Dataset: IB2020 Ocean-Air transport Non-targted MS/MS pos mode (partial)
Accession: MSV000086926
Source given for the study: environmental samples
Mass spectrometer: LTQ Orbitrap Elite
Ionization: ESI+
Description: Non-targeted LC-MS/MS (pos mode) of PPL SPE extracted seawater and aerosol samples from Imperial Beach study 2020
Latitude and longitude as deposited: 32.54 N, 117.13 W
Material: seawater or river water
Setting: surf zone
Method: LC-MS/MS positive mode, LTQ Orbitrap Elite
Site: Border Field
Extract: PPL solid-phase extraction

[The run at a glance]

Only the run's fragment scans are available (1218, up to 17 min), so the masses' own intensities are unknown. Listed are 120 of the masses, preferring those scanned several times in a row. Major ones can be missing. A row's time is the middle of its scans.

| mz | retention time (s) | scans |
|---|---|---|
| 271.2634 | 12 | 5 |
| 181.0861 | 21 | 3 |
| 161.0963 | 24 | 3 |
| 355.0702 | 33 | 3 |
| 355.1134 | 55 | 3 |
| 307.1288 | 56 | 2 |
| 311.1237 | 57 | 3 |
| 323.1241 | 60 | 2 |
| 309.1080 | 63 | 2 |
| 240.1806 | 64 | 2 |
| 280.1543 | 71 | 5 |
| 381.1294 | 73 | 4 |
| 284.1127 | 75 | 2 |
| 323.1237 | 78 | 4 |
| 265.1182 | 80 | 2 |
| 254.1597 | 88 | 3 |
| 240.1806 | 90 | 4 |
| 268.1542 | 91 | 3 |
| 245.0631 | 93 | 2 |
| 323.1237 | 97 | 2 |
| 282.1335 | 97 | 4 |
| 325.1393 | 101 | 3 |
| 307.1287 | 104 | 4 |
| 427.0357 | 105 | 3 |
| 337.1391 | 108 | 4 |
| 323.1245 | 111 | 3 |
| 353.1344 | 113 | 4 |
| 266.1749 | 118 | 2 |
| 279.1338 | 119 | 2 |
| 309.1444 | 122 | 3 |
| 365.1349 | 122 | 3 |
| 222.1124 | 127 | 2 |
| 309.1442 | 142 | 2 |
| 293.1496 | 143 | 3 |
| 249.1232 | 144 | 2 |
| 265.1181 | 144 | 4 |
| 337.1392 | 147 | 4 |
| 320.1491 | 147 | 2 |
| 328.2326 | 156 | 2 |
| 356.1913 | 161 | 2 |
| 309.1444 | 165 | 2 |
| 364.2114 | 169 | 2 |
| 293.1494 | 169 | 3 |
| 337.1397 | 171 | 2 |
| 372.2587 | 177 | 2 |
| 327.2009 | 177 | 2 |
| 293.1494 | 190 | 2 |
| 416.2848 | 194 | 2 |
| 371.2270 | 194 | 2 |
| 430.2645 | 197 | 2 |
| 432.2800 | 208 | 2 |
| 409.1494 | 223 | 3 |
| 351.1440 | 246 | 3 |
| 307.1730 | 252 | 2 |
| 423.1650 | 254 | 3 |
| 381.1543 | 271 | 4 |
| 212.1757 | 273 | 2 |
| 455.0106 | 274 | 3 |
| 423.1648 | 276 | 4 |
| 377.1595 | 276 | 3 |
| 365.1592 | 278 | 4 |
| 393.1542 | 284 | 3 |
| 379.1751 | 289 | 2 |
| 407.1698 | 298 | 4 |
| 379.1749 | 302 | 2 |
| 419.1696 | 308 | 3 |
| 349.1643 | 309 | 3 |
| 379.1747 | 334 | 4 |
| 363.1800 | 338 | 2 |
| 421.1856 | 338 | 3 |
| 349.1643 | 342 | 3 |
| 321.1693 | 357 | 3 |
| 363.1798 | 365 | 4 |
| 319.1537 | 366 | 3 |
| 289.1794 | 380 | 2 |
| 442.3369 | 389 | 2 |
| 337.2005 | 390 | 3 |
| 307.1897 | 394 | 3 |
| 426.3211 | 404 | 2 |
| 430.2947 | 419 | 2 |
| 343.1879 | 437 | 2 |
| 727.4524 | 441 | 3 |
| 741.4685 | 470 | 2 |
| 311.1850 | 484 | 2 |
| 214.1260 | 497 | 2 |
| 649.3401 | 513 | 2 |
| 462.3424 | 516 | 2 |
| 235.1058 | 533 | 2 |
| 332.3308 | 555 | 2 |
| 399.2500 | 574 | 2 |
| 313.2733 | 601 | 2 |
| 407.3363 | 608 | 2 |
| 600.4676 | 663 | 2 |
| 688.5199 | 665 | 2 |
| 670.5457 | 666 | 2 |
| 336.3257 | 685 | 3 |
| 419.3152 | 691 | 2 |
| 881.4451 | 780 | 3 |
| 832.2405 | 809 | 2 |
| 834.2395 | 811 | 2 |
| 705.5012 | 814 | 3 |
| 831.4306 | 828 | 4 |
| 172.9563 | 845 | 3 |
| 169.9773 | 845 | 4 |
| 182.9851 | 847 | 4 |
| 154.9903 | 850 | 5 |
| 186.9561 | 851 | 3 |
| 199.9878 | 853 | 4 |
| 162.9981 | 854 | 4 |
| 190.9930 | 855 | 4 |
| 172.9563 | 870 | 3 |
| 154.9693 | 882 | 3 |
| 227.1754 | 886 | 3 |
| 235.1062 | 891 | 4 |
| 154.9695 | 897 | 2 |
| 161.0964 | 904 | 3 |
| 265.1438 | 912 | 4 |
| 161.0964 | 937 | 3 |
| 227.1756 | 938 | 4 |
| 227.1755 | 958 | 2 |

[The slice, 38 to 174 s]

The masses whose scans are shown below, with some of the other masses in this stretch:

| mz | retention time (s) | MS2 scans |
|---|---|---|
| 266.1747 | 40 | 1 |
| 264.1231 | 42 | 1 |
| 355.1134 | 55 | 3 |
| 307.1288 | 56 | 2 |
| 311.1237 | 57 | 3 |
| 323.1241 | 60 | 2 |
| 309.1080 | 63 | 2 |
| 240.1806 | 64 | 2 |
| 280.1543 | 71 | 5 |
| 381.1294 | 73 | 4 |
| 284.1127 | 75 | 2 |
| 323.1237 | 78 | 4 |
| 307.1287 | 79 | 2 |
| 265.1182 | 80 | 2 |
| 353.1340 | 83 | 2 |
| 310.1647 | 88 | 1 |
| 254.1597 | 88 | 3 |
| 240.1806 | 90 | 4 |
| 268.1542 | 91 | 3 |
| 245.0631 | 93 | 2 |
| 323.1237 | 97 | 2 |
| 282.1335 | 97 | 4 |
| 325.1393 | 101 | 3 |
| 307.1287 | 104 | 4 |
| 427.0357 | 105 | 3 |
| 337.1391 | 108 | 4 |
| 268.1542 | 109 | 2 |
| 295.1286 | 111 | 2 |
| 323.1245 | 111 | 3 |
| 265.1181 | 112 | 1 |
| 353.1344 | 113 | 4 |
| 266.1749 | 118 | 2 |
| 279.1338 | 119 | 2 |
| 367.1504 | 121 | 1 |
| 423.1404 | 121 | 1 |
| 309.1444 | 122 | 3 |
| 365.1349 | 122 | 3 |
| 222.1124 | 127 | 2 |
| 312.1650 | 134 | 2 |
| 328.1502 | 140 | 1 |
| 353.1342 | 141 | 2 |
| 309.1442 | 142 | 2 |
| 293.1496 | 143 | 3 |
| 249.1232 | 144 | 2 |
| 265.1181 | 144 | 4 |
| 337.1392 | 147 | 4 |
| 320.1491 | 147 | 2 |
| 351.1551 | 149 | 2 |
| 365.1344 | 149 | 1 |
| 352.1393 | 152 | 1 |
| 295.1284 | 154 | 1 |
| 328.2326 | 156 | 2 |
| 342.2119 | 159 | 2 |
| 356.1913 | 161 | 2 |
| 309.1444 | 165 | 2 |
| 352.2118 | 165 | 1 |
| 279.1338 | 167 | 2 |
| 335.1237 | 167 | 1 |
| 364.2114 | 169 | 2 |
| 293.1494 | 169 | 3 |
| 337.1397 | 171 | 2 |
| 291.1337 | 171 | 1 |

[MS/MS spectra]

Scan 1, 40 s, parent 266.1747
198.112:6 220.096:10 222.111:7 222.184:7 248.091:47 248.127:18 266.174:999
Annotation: Composition C15H24NO3+; not identified further. This scan alone may not settle the call.

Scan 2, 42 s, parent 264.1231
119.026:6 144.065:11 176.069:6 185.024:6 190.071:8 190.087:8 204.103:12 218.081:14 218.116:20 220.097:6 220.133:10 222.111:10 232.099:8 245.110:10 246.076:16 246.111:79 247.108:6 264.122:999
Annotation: Ion C14H18NO4+, likely [M+H]+ of C14H17NO4; structure open. This scan alone may not settle the call. Estimated probability 0.73.
Peaks: 144.065 C6H10NO3+; 176.069 C10H10NO2+ (loss of C4H8O2); 218.081 C12H12NO3+ (loss of C2H6O); 218.116 C13H16NO2+ (loss of CH2O2); 220.097 C12H14NO3+ (loss of C2H4O); 222.111 C12H16NO3+ (loss of C2H2O); 246.111 C14H16NO3+ (loss of H2O); 264.122 precursor
Structure candidates for C14H17NO4 [M+H]+, most likely first: 2-morpholin-4-yl-4-oxo-4-phenylbutanoic acid, O=C(CC(C(=O)O)N1CCOCC1)c1ccccc1: 0.28; none of these: 0.72

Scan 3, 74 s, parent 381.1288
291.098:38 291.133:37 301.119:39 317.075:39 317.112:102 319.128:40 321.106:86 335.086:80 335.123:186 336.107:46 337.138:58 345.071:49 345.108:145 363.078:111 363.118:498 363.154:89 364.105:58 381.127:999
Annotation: Likely metal adduct ion. Estimated probability 0.64.

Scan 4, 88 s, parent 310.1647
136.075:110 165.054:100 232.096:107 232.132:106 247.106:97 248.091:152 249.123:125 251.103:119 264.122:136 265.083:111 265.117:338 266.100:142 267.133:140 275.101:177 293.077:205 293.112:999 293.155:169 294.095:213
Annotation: Losses from the precursor: C2H6O to 264.122. Low-mass fragments fit 136.075 C8H10NO+. No confident formula. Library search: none.

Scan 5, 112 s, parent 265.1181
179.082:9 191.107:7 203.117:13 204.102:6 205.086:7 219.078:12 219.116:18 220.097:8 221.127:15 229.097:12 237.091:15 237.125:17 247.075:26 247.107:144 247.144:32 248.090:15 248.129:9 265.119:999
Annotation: Losses from the precursor: NH3 to 248.090, H2O to 247.107, CO2 to 221.127. Candidate ion formulas, none certain: C13H17N2O4+ 0.86. Top candidate: [M+H]+ of C13H16N2O4. Under C13H17N2O4+: assigned ions: 248.090 C13H14NO4+, 247.107 C13H15N2O3+, 221.127 C12H17N2O2+, 205.086 C12H13O3+, 203.117 C12H15N2O+, 191.107 C12H15O2+, 179.082 C9H11N2O2+. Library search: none.

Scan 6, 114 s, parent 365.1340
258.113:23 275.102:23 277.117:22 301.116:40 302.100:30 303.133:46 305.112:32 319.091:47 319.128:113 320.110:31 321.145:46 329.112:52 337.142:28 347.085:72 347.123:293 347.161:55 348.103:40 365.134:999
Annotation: Losses from the precursor: H2O to 347.123, 2 H2O to 329.112, CH2O2 to 319.128, C2H6O to 319.091. No confident formula. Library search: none.

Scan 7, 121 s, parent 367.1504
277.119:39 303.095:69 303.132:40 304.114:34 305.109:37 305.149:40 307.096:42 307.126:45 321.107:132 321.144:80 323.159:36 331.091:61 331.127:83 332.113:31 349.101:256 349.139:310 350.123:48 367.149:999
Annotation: Losses from the precursor: H2O to 349.139, 2 H2O to 331.127, CH2O2 to 321.144, C2H6O to 321.107. No confident formula. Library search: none.

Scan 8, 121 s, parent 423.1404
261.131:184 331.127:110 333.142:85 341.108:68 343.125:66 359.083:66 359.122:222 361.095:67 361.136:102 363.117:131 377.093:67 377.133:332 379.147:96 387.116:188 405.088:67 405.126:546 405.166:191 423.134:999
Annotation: Losses from the precursor: CH2O2 to 377.133, C2H4O2 to 363.117. No confident formula. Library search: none.

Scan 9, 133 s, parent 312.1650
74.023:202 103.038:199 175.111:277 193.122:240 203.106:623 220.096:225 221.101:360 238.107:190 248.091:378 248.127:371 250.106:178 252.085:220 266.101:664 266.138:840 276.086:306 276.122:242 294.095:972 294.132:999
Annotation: Ion formula probably C12H26NO8+. This scan alone may not settle the call.

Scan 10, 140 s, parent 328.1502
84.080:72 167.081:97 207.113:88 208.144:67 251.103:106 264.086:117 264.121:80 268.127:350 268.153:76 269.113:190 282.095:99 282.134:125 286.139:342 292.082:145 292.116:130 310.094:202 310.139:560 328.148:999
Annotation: Ion formula probably C14H22N3O6+.

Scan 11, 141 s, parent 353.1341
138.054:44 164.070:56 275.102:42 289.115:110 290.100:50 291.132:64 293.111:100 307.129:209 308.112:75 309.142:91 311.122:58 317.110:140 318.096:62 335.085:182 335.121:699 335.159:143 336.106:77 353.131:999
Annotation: Ion formula probably C16H21N2O7+. This scan alone may not settle the call.

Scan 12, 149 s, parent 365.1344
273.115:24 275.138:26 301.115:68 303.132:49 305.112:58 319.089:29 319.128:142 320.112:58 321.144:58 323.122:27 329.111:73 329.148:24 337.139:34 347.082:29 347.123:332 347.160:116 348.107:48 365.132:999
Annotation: Losses from the precursor: H2O to 347.123, 2 H2O to 329.111, CH2O2 to 319.128, C2H4O2 to 305.112. No confident formula. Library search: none.

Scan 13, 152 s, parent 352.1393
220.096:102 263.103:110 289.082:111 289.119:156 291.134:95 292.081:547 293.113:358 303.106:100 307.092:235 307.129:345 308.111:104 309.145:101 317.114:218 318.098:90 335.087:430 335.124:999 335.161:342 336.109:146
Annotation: Likely metal adduct ion. Estimated probability 0.62.

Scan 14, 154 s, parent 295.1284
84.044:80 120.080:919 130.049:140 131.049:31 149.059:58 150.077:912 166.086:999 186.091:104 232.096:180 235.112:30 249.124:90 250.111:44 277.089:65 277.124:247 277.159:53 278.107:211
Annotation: Losses from the precursor: C5H7NO3 to 166.086. Low-mass fragments fit 166.086 C9H12NO2+, 150.077 C6H8N5+, 130.049 C5H8NO3+, 120.080 C8H10N+, 84.044 C4H6NO+. No confident formula. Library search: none.

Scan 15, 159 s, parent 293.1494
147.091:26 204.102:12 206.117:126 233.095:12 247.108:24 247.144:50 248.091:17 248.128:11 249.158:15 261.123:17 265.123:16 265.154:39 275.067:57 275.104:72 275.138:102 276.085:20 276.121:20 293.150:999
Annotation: Ion C15H21N2O4+, likely [M+H]+ of C15H20N2O4; structure open. Estimated probability 0.81.
Peaks: 147.091 C9H11N2+; 204.102 C12H14NO2+ (loss of C3H7NO2); 206.117 C12H16NO2+ (loss of C3H5NO2); 247.144 C14H19N2O2+ (loss of CH2O2); 248.091 C13H14NO4+ (loss of C2H7N); 248.128 C14H18NO3+ (loss of CH3NO); 249.158 C14H21N2O2+ (loss of CO2); 261.123 C14H17N2O3+ (loss of CH4O); 265.154 C14H21N2O3+ (loss of CO); 275.138 C15H19N2O3+ (loss of H2O); 276.121 C15H18NO4+ (loss of NH3); 293.150 precursor
Structure candidates for C15H20N2O4 [M+H]+, most likely first: Epiderstatin, CC1CC(C)C(O)=NC1=CC(=O)CC1CC(=O)N=C(O)C1: 0.37; Bripiodionen, CC(C)C1OC(=C2C(=O)C(CC(N)=O)N=C2O)C=CC1C: 0.10; none of these: 0.53

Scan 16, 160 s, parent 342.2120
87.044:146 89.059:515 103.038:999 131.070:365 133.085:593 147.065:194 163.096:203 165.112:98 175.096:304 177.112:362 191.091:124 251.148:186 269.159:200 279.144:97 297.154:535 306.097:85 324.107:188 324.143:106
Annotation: [M+NH4]+ of C14H28O8; a weak lead is CCOC(=O)COCCOCCOCCOCCOCCO or something close to it. Estimated probability 0.51.
Peaks: 87.044 C4H7O2+; 89.059 C4H9O2+; 103.038 C4H7O3+; 131.070 C6H11O3+; 133.085 C6H13O3+; 147.065 C6H11O4+; 163.096 C7H15O4+; 165.112 C7H17O4+; 175.096 C8H15O4+; 177.112 C8H17O4+; 251.148 C11H23O6+ (loss of C3H9NO2); 269.159 C11H25O7+ (loss of C3H7NO); 297.154 C12H25O8+ (loss of C2H7N)
Structure candidates for C14H28O8 [M+NH4]+, most likely first: CCOC(=O)COCCOCCOCCOCCOCCO: 0.42; none of these: 0.58

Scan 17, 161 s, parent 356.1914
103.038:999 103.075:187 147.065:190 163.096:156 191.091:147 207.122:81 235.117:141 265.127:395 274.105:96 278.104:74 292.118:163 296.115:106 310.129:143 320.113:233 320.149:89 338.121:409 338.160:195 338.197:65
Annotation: Ion C14H30NO9+, likely [M+NH4]+ of C14H26O9; structure open. Estimated probability 0.85.
Peaks: 103.038 C4H7O3+; 103.075 C5H11O2+; 147.065 C6H11O4+; 163.096 C7H15O4+; 191.091 C8H15O5+; 207.122 C9H19O5+; 235.117 C10H19O6+; 265.127 C11H21O7+ (loss of C3H9NO2)
Structure candidates for C14H26O9 [M+NH4]+, most likely first: CCOC(=O)COCCOCCOCCOCCOCC(=O)O: 0.38; none of these: 0.62

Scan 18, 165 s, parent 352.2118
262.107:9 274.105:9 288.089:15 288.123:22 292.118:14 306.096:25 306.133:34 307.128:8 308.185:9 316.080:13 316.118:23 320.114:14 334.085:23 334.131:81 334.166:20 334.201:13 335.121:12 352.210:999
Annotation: Losses from the precursor: H2O to 334.201. No confident formula. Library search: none.

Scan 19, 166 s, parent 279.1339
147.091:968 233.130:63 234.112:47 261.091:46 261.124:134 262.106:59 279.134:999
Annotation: Ion formula probably C14H19N2O4+. This scan alone may not settle the call. Estimated probability 0.88.
Peaks: 147.091 C9H11N2+; 234.112 C13H16NO3+ (loss of CH3NO); 262.106 C14H16NO4+ (loss of NH3); 279.134 precursor

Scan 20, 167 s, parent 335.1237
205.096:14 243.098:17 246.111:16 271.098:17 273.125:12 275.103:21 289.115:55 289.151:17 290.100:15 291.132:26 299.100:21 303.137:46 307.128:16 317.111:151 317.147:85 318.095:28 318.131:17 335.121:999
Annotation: Losses from the precursor: NH3 to 318.095, CO to 307.128, CO2 to 291.132, CH3NO to 290.100. No confident formula. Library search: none.

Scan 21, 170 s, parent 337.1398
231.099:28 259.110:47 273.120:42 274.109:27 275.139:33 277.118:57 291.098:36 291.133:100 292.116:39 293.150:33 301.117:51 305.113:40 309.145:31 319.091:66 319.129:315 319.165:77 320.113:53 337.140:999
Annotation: Ion formula probably C16H21N2O6+.

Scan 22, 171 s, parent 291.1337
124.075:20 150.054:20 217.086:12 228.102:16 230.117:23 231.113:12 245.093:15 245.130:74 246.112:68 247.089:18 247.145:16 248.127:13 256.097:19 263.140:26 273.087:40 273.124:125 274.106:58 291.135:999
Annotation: Losses from the precursor: NH3 to 274.106, H2O + NH3 to 256.097, HNCO to 248.127, CH3NO to 246.112. Low-mass fragments fit 124.075 C7H10NO+. No confident formula. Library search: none.

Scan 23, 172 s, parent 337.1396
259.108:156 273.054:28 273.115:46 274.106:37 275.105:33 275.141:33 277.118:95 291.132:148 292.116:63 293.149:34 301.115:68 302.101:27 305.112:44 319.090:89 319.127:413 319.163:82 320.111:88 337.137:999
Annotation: Ion formula probably C16H21N2O6+.

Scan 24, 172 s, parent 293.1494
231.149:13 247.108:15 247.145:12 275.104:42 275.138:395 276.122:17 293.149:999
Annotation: Tentatively Epiderstatin, CC1CC(C)C(O)=NC1=CC(=O)CC1CC(=O)N=C(O)C1 (C15H20N2O4, [M+H]+). Estimated probability 0.57.
Peaks: 275.138 C15H19N2O3+ (loss of H2O); 276.122 C15H18NO4+ (loss of NH3); 293.149 precursor
Structure candidates for C15H20N2O4 [M+H]+, most likely first: Epiderstatin, CC1CC(C)C(O)=NC1=CC(=O)CC1CC(=O)N=C(O)C1: 0.57; CC1(C)CC(=N)C(=C(O)CC2CC(=O)NC(=O)C2)C(=O)C1: 0.03; none of these: 0.40

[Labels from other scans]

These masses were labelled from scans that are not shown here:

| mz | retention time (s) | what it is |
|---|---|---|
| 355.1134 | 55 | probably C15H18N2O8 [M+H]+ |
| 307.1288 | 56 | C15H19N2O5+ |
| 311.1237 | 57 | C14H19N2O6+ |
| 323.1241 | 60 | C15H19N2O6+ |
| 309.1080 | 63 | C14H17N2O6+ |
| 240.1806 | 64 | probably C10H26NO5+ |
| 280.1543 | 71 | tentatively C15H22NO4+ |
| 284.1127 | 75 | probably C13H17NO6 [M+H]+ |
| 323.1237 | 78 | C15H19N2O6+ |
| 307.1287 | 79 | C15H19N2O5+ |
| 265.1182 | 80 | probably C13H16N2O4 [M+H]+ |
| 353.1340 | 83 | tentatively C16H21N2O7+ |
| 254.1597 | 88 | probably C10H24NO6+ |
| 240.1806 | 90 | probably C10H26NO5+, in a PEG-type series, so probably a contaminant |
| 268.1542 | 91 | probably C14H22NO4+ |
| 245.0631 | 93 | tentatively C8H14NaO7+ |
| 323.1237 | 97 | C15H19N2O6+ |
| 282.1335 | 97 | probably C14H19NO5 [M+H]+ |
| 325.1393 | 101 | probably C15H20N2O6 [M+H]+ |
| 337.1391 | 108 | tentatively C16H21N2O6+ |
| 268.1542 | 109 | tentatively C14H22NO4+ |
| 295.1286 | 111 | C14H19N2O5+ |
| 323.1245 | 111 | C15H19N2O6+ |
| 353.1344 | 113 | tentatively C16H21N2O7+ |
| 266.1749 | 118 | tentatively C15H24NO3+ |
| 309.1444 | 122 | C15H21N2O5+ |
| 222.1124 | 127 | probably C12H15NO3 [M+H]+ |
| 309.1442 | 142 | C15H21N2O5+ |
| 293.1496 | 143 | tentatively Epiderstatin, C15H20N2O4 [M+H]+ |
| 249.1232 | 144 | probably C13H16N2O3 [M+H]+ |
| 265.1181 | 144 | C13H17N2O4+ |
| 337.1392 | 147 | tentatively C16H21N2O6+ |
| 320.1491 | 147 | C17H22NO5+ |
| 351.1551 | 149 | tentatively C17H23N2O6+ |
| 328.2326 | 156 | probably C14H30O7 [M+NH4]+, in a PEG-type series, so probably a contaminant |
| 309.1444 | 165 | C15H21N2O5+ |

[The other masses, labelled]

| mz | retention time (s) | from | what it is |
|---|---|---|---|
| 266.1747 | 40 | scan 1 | probably C15H24NO3+ |
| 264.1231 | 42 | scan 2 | probably C14H17NO4 [M+H]+ |
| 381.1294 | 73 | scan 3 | probably a metal adduct ion |
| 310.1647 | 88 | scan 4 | unlabelled |
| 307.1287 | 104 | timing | probably [M+H-H2O]+ of the molecule that gives 325.1393 (C15H20N2O6) |
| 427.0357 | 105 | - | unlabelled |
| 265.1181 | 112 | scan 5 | unlabelled |
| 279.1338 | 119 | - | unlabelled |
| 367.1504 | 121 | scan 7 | unlabelled |
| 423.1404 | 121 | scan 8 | unlabelled |
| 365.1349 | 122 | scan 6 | unlabelled |
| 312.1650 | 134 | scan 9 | tentatively C12H26NO8+ |
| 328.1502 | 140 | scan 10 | tentatively C14H22N3O6+ |
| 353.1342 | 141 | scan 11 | tentatively C16H21N2O7+ |
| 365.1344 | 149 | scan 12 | unlabelled |
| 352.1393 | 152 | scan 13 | probably a metal adduct ion |
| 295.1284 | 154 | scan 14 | unlabelled |
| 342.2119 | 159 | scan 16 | tentatively CCOC(=O)COCCOCCOCCOCCOCCO or an isomer, C14H28O8 [M+NH4]+, usually a lab contaminant |
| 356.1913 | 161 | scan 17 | probably C14H26O9 [M+NH4]+ |
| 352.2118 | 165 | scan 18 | unlabelled |
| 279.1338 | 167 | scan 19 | tentatively C14H19N2O4+ |
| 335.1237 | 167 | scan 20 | unlabelled |
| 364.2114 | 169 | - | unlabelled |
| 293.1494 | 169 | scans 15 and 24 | tentatively Epiderstatin, C15H20N2O4 [M+H]+ |
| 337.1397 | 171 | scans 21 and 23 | tentatively C16H21N2O6+ |
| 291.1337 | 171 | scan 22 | unlabelled |

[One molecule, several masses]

- At 101 s, 2 masses probably come from one molecule, C15H20N2O6: 325.1393 [M+H]+ and 307.1287 [M+H-H2O]+.